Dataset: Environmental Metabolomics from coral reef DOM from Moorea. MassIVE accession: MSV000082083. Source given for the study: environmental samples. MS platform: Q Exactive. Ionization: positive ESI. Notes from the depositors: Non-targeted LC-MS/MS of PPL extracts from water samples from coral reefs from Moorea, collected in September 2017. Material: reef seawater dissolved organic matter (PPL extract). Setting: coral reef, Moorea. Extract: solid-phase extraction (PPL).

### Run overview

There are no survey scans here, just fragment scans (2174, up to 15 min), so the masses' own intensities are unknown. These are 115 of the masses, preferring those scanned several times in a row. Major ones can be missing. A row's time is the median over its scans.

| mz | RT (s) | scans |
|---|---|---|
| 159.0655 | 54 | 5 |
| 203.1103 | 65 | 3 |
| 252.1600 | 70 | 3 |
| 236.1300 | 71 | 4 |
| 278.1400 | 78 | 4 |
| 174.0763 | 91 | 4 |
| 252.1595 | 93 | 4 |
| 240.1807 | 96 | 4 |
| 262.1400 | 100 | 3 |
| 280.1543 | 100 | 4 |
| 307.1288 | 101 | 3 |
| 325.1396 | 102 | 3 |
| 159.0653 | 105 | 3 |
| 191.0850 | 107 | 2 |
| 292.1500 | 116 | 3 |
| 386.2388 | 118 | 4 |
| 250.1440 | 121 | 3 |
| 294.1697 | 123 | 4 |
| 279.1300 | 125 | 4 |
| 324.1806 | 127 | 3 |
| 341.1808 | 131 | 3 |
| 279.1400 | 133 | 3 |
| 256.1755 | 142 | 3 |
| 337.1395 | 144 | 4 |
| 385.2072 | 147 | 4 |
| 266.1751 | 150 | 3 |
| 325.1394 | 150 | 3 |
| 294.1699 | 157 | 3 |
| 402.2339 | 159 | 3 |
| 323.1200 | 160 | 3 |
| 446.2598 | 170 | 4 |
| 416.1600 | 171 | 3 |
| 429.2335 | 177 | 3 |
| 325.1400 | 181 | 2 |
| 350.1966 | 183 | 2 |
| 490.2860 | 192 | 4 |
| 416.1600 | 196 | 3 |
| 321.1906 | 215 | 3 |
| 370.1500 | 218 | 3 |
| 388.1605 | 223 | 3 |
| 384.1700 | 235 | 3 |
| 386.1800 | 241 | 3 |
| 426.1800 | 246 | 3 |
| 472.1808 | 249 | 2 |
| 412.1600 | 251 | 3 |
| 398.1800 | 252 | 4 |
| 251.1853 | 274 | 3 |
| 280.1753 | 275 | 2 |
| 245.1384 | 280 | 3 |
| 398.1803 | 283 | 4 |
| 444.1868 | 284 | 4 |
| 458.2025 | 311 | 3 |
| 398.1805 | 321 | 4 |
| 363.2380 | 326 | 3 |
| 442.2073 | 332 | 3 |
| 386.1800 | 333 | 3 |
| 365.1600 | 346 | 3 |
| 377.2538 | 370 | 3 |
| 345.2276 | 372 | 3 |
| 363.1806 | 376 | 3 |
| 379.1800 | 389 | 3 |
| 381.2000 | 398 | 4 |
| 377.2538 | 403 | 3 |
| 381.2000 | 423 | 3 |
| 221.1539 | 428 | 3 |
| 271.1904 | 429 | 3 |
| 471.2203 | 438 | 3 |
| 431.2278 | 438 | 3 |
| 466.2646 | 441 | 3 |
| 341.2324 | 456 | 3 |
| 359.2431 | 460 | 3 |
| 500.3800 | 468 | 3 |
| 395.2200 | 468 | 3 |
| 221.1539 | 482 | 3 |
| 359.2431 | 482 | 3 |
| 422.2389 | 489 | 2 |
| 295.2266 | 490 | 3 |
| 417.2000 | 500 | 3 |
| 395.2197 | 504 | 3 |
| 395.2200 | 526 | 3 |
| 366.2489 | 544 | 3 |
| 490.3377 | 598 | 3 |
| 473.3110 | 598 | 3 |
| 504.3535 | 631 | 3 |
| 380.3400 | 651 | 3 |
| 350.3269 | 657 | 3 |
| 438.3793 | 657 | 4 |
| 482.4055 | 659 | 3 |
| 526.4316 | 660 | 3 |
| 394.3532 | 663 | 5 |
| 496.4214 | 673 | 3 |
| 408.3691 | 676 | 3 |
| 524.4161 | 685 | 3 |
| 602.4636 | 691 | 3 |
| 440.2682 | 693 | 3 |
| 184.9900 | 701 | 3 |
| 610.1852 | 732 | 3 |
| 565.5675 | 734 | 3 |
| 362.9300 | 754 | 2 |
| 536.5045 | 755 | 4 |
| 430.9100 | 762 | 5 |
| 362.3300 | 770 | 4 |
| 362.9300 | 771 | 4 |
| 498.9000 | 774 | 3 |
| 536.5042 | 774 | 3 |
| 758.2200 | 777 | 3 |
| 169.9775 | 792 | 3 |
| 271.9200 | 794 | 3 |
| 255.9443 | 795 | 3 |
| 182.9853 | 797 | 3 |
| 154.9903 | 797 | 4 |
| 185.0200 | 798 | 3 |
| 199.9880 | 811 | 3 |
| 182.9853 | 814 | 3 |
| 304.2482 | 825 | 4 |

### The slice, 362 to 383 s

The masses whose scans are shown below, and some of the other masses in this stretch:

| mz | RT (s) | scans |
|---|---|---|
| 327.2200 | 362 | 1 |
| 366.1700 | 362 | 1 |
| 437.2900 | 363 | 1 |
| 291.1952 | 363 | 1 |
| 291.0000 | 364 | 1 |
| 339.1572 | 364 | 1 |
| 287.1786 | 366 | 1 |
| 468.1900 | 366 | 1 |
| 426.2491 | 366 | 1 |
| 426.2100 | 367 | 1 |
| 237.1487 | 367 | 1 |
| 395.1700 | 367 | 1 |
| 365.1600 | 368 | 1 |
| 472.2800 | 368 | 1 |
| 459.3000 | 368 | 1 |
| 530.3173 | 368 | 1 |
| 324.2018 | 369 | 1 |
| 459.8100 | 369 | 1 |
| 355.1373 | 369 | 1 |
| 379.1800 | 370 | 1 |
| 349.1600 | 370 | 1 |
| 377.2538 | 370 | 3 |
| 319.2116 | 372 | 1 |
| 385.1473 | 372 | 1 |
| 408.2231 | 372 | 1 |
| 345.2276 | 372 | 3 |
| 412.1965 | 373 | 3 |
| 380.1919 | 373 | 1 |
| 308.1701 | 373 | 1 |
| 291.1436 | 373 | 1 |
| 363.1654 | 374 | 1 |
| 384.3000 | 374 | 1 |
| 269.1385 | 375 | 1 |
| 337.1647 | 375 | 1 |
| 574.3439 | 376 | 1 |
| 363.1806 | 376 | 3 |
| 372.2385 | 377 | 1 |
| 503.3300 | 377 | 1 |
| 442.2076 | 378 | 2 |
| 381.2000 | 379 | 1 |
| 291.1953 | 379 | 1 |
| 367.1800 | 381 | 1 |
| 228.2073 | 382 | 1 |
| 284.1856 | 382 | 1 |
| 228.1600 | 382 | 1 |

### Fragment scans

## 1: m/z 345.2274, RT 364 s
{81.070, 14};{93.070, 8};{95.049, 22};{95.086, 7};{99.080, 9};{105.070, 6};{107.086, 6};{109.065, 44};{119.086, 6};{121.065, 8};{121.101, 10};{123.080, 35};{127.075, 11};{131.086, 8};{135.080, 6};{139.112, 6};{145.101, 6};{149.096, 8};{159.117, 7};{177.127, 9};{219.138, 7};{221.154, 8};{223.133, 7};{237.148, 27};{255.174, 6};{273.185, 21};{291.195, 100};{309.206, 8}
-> Assigned ions: 291.195 C18H27O3+, 273.185 C18H25O2+, 123.080 C8H11O+, 109.065 C7H9O+, 95.049 C6H7O+, 81.070 C6H9+. Tentatively delta14-9-PhytoF, CCC(O)C=CC(O)C1CC(O)C(CCCCCCCC(=O)O)O1 or a related isomer (C18H32O6, [M+H]+). Confidence 0.50.
Ranked candidates for C18H32O6 [M+H]+:
- delta14-9-PhytoF, CCC(O)C=CC(O)C1CC(O)C(CCCCCCCC(=O)O)O1 (0.08)
- FA 18:2+4O, CCC(O)C1CC(O)C(C=CC(O)CCCCCCCC(=O)O)O1 (0.05)
- delta14-10-PhytoF, CCC(O)C=CC1OC(C(O)CCCCCCCC(=O)O)CC1O (0.04)
- none of these (0.83)

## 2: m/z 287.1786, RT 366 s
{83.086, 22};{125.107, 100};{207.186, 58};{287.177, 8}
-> Ranked ion formulas (unconfirmed): C14H27N2O2S+, score 0.57. Top candidate: [M+H]+ of C14H26N2O2S. If C14H27N2O2S+: assigned ions: 207.186 C13H23N2+, 125.107 C7H13N2+.

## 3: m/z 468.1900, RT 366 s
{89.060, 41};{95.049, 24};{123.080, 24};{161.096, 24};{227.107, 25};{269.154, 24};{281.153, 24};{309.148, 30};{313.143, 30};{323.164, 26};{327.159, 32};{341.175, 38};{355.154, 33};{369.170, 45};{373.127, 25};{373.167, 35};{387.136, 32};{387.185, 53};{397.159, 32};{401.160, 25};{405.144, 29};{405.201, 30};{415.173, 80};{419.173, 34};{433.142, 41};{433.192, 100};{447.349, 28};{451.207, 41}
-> Reads as calcium adduct ion (CaC18H37N2O7Cl+). Confidence 0.52.

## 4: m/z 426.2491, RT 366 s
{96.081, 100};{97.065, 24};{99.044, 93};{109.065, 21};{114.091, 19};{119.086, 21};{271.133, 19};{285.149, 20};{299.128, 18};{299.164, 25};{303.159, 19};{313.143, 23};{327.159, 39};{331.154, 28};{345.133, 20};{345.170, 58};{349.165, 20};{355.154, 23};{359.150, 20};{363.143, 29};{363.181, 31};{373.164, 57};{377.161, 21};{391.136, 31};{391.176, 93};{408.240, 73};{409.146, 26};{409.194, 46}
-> Best ion formula, uncertain: C22H36NO7+. This scan alone may not settle the call. Confidence 0.74.

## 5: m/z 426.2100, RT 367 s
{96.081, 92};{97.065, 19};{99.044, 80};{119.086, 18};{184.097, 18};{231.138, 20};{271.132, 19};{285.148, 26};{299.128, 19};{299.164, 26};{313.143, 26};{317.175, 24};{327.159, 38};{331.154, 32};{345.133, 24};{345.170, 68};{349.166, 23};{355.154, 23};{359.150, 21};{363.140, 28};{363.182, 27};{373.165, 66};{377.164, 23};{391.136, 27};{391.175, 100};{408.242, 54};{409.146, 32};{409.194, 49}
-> Low-mass fragments fit 119.086 C9H11+, 99.044 C5H7O2+, 97.065 C6H9O+, 96.081 C6H10N+.

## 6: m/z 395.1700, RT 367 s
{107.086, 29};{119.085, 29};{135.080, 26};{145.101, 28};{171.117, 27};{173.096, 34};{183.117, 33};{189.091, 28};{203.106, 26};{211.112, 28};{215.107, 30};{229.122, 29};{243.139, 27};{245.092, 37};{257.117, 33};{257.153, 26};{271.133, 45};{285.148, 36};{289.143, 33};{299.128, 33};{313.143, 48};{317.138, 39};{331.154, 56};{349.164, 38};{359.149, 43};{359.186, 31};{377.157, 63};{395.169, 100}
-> Likely formula C20H26O8 ([M+H]+, ion C20H27O8+). Confidence 0.96.

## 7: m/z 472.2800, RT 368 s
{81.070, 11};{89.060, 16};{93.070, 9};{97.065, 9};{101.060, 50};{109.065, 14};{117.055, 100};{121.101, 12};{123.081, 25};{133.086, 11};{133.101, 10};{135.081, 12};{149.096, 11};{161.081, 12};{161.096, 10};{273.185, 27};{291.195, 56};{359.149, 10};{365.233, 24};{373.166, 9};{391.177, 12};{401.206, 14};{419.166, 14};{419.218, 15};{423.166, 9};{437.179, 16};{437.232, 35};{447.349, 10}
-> Ranked ion formulas (unconfirmed): C22H44NNaO6P+, score 0.20. Low-mass fragments fit 123.081 C8H11O+, 117.055 C5H9O3+, 109.065 C7H9O+, 101.060 C5H9O2+, 89.060 C4H9O2+.

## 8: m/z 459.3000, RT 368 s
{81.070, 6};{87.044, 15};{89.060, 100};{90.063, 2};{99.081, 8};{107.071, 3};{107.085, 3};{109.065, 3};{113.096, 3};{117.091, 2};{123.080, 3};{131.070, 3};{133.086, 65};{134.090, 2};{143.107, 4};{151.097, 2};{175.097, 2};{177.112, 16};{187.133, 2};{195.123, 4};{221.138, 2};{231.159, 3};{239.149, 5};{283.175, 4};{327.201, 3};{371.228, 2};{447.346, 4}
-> Low-mass fragments fit 133.086 C6H13O3+, 99.081 C6H11O+, 89.060 C4H9O2+, 87.044 C4H7O2+, 81.070 C6H9+.

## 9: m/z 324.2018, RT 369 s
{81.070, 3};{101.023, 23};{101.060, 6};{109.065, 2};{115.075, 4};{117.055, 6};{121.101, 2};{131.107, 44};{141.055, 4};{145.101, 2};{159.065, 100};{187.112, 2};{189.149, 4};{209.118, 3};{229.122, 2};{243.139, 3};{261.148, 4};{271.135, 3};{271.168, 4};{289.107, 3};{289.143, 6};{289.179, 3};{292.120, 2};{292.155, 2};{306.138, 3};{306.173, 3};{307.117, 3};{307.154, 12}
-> Fragment formulas: 189.149 C10H21O3+, 159.065 C7H11O4+, 131.107 C7H15O2+, 117.055 C5H9O3+, 101.060 C5H9O2+, 101.023 C4H5O3+. Likely formula C14H26O7 ([M+NH4]+, ion C14H30NO7+). Confidence 0.96.

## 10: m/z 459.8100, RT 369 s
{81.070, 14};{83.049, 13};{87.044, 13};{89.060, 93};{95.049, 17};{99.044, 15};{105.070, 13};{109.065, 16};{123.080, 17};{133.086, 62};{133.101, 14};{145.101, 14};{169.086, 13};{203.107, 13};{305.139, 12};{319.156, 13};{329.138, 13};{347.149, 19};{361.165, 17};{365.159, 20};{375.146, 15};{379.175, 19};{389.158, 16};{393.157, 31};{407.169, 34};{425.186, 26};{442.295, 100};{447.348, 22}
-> Low-mass fragments fit 133.086 C6H13O3+, 123.080 C8H11O+, 109.065 C7H9O+, 95.049 C6H7O+, 89.060 C4H9O2+.

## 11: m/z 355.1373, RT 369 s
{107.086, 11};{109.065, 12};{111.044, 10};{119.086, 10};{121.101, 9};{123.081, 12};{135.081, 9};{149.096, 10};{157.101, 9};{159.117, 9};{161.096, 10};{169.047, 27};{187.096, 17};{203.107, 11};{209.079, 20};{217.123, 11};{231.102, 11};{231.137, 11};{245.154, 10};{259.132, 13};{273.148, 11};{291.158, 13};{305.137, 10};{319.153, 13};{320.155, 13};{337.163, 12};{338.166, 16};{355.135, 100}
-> Fragments: 209.079 C9H14NaO4+, 187.096 C9H15O4+, 169.047 C6H10NaO4+. Likely formula C15H24O8 ([M+Na]+, ion C15H24NaO8+). Confidence 0.95.
Ranked candidates for C15H24O8 [M+Na]+:
- 6-[2-(5-carboxypentanoyloxy)propoxy]-6-oxohexanoic acid, CC(COC(=O)CCCCC(=O)O)OC(=O)CCCCC(=O)O (0.33)
- 6-[3-(5-carboxypentanoyloxy)propoxy]-6-oxohexanoic acid, O=C(O)CCCCC(=O)OCCCOC(=O)CCCCC(=O)O (0.05)
- none of these (0.62)

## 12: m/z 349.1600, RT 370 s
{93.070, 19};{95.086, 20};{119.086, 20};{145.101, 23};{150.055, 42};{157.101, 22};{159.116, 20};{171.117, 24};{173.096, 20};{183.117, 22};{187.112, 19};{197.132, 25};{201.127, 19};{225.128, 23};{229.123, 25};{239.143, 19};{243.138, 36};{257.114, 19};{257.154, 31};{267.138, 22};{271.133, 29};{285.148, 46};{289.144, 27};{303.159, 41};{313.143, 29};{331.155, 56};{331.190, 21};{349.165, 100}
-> Reads as calcium adduct ion (CaC14H31NO4S+). Confidence 0.53.

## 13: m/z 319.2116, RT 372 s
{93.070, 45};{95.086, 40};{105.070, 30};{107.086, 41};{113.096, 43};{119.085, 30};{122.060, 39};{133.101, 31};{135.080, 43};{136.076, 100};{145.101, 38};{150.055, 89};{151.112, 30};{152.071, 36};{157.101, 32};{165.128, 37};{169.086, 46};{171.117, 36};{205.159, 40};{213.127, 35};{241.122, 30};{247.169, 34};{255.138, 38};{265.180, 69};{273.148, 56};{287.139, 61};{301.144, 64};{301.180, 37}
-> Neutral losses: 3 H2O to 265.180. Low-mass fragments fit 136.076 C8H10NO+, 113.096 C7H13O+, 107.086 C8H11+, 95.086 C7H11+, 93.070 C7H9+.

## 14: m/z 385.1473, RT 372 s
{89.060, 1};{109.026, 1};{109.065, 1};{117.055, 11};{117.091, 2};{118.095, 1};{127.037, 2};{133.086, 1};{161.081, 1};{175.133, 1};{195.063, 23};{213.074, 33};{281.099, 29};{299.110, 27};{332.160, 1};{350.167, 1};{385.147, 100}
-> Tentatively CC(O)CC(=O)OC(C)CC(=O)OC(C)CC(=O)OC(C)CC(=O)O (C16H26O9, [M+Na]+). Confidence 0.56.
Ranked candidates for C16H26O9 [M+Na]+:
- CC(O)CC(=O)OC(C)CC(=O)OC(C)CC(=O)OC(C)CC(=O)O (0.56)
- none of these (0.44)

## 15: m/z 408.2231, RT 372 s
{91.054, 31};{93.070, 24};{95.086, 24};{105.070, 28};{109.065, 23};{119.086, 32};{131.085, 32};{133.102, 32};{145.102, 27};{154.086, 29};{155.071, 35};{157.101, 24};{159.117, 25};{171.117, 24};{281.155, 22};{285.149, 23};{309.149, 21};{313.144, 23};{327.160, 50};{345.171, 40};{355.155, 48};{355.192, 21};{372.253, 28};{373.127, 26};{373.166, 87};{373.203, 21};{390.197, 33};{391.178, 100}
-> Low-mass fragments fit 155.071 C8H11O3+, 133.102 C10H13+, 131.085 C10H11+, 119.086 C9H11+, 91.054 C7H7+.

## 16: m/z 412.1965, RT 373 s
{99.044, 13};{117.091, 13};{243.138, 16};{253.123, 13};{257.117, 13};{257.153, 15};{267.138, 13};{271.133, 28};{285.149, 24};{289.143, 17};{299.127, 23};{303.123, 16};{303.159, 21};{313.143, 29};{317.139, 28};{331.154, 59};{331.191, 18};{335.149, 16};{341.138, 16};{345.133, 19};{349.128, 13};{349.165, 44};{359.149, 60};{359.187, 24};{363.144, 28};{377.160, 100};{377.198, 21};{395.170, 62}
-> Peaks explained: 395.170 C20H27O8+, 377.160 C20H25O7+. Likely formula C20H26O8 ([M+NH4]+, ion C20H30NO8+). Confidence 0.97.

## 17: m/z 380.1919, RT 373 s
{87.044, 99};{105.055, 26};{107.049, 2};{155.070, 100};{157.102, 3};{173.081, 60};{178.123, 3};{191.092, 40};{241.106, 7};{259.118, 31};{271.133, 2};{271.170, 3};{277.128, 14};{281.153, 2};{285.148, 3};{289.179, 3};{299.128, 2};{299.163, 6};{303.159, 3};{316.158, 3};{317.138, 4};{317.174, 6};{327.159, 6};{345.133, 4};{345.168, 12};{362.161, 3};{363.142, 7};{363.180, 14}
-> Comes out with scan 14, and the two masses fit one molecule, C16H26O9, as [M+Na]+ there and [M+NH4]+ here. [M+NH4]+ of C16H26O9, probably CC(O)CC(=O)OC(C)CC(=O)OC(C)CC(=O)OC(C)CC(=O)O. Confidence 0.70. Class: Carboxylic acids and derivatives.
Ranked candidates for C16H26O9 [M+NH4]+:
- CC(O)CC(=O)OC(C)CC(=O)OC(C)CC(=O)OC(C)CC(=O)O (0.70)
- none of these (0.30)

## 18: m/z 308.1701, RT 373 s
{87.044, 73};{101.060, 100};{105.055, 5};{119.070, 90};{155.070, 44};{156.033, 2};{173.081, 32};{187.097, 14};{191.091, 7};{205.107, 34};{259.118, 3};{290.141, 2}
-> Assigned ions: 205.107 C9H17O5+, 173.081 C8H13O4+, 155.070 C8H11O3+, 119.070 C5H11O3+, 101.060 C5H9O2+, 87.044 C4H7O2+. Tentatively COC(=O)CC(C)OC(=O)CC(C)OC(=O)CC(C)O (C13H22O7, [M+NH4]+). Confidence 0.51. Class: Carboxylic acids and derivatives.
Ranked candidates for C13H22O7 [M+NH4]+:
- COC(=O)CC(C)OC(=O)CC(C)OC(=O)CC(C)O (0.51)
- none of these (0.49)

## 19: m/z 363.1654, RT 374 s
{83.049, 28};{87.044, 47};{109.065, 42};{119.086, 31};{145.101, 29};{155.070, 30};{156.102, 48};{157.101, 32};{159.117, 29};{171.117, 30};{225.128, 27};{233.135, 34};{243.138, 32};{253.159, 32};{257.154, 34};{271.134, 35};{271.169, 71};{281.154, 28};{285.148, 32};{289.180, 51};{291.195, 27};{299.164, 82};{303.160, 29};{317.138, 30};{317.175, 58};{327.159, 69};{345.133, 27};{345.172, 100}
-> Comes out with scan 17, and together they fit one molecule, C16H26O9, as [M+NH4]+ there and [M+H]+ here. So this ion is probably C16H27O9+.

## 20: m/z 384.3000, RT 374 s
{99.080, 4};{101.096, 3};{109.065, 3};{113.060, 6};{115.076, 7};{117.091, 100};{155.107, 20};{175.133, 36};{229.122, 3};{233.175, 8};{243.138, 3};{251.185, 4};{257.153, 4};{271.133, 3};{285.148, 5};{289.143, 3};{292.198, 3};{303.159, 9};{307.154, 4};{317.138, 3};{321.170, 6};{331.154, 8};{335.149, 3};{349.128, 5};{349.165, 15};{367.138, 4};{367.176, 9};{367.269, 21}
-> Low-mass fragments fit 155.107 C9H15O2+, 117.091 C6H13O2+, 115.076 C6H11O2+, 113.060 C6H9O2+.

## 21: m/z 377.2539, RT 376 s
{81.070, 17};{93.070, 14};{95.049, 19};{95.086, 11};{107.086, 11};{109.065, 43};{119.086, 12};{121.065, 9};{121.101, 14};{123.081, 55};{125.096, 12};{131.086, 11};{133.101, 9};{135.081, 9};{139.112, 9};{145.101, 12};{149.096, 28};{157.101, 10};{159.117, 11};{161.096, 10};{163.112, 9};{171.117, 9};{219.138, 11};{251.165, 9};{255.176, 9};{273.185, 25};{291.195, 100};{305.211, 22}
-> Likely formula C19H36O7 ([M+H]+, ion C19H37O7+). Confidence 0.99. Class: Fatty Acyls.

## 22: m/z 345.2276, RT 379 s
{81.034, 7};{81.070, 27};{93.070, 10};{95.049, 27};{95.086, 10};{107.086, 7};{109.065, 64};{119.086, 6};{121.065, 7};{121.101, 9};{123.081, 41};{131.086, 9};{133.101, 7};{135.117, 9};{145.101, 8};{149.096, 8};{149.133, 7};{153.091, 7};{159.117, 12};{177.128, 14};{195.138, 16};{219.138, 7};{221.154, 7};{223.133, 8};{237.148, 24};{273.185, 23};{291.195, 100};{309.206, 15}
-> Likely formula C18H32O6 ([M+H]+, ion C18H33O6+). Confidence 0.97.
Ranked candidates for C18H32O6 [M+H]+:
- delta14-9-PhytoF, CCC(O)C=CC(O)C1CC(O)C(CCCCCCCC(=O)O)O1 (0.08)
- FA 18:2+4O, CCC(O)C1CC(O)C(C=CC(O)CCCCCCCC(=O)O)O1 (0.05)
- delta14-10-PhytoF, CCC(O)C=CC1OC(C(O)CCCCCCCC(=O)O)CC1O (0.04)
- none of these (0.83)

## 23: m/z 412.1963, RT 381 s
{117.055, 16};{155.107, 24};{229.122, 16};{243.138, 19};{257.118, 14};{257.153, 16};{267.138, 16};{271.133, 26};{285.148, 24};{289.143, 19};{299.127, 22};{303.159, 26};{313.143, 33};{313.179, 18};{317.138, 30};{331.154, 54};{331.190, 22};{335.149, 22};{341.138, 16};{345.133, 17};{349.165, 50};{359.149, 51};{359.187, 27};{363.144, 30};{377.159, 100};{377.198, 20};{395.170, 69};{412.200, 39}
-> Likely formula C20H26O8 ([M+NH4]+, ion C20H30NO8+). Confidence 0.98.

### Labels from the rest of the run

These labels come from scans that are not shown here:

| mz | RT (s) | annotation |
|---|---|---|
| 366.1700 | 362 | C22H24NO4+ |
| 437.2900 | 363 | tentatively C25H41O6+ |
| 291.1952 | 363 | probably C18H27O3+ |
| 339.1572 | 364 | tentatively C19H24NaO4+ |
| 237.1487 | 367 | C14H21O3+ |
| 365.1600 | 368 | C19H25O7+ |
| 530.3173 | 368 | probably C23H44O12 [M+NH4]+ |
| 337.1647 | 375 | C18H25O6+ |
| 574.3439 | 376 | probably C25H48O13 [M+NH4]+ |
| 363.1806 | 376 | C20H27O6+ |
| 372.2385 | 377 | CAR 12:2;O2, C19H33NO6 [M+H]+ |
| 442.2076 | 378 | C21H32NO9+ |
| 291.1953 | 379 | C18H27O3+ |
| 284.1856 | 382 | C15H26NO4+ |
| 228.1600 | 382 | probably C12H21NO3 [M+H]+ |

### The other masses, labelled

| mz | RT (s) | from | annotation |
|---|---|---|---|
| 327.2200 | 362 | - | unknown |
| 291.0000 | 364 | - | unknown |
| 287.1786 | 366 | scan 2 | unknown |
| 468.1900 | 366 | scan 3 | probably a calcium adduct ion |
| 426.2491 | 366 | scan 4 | tentatively C22H36NO7+ |
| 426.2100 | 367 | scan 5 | unknown |
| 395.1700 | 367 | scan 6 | probably C20H26O8 [M+H]+ |
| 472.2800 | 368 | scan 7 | unknown |
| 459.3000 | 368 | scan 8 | unknown |
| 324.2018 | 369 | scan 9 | probably C14H26O7 [M+NH4]+ |
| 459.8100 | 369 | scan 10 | unknown |
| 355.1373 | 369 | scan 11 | probably C15H24O8 [M+Na]+ |
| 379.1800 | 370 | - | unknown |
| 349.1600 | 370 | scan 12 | probably a calcium adduct ion |
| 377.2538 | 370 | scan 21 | probably C19H36O7 [M+H]+ |
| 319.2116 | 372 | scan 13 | unknown |
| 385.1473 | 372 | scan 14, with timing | probably [M+Na]+ of the molecule that gives 380.1919 (C16H26O9) |
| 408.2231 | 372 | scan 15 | unknown |
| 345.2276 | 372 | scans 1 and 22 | tentatively delta14-9-PhytoF or an isomer, C18H32O6 [M+H]+ |
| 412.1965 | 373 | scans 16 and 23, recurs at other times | probably C20H26O8 [M+NH4]+ (perhaps background, or a peak's tail) |
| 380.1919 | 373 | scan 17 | likely CC(O)CC(=O)OC(C)CC(=O)OC(C)CC(=O)OC(C)CC(=O)O, C16H26O9 [M+NH4]+ |
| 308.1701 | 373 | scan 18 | tentatively COC(=O)CC(C)OC(=O)CC(C)OC(=O)CC(C)O, C13H22O7 [M+NH4]+ |
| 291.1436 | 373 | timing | probably [M+H]+ of the molecule that gives 308.1701 (tentatively COC(=O)CC(C)OC(=O)CC(C)OC(=O)CC(C)O) |
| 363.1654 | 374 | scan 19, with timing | probably [M+H]+ of the molecule that gives 380.1919 (C16H26O9) |
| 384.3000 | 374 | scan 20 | unknown |
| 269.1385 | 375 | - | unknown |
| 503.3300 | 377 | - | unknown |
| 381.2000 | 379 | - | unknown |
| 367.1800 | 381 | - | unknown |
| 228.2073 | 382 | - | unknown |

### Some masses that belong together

- At 373 s, 3 masses probably come from one molecule, likely CC(O)CC(=O)OC(C)CC(=O)OC(C)CC(=O)OC(C)CC(=O)O (C16H26O9): 380.1919 [M+NH4]+, 363.1654 [M+H]+ and 385.1473 [M+Na]+.
- At 373 s, 2 masses probably come from one molecule, tentatively COC(=O)CC(C)OC(=O)CC(C)OC(=O)CC(C)O (C13H22O7): 308.1701 [M+NH4]+ and 291.1436 [M+H]+.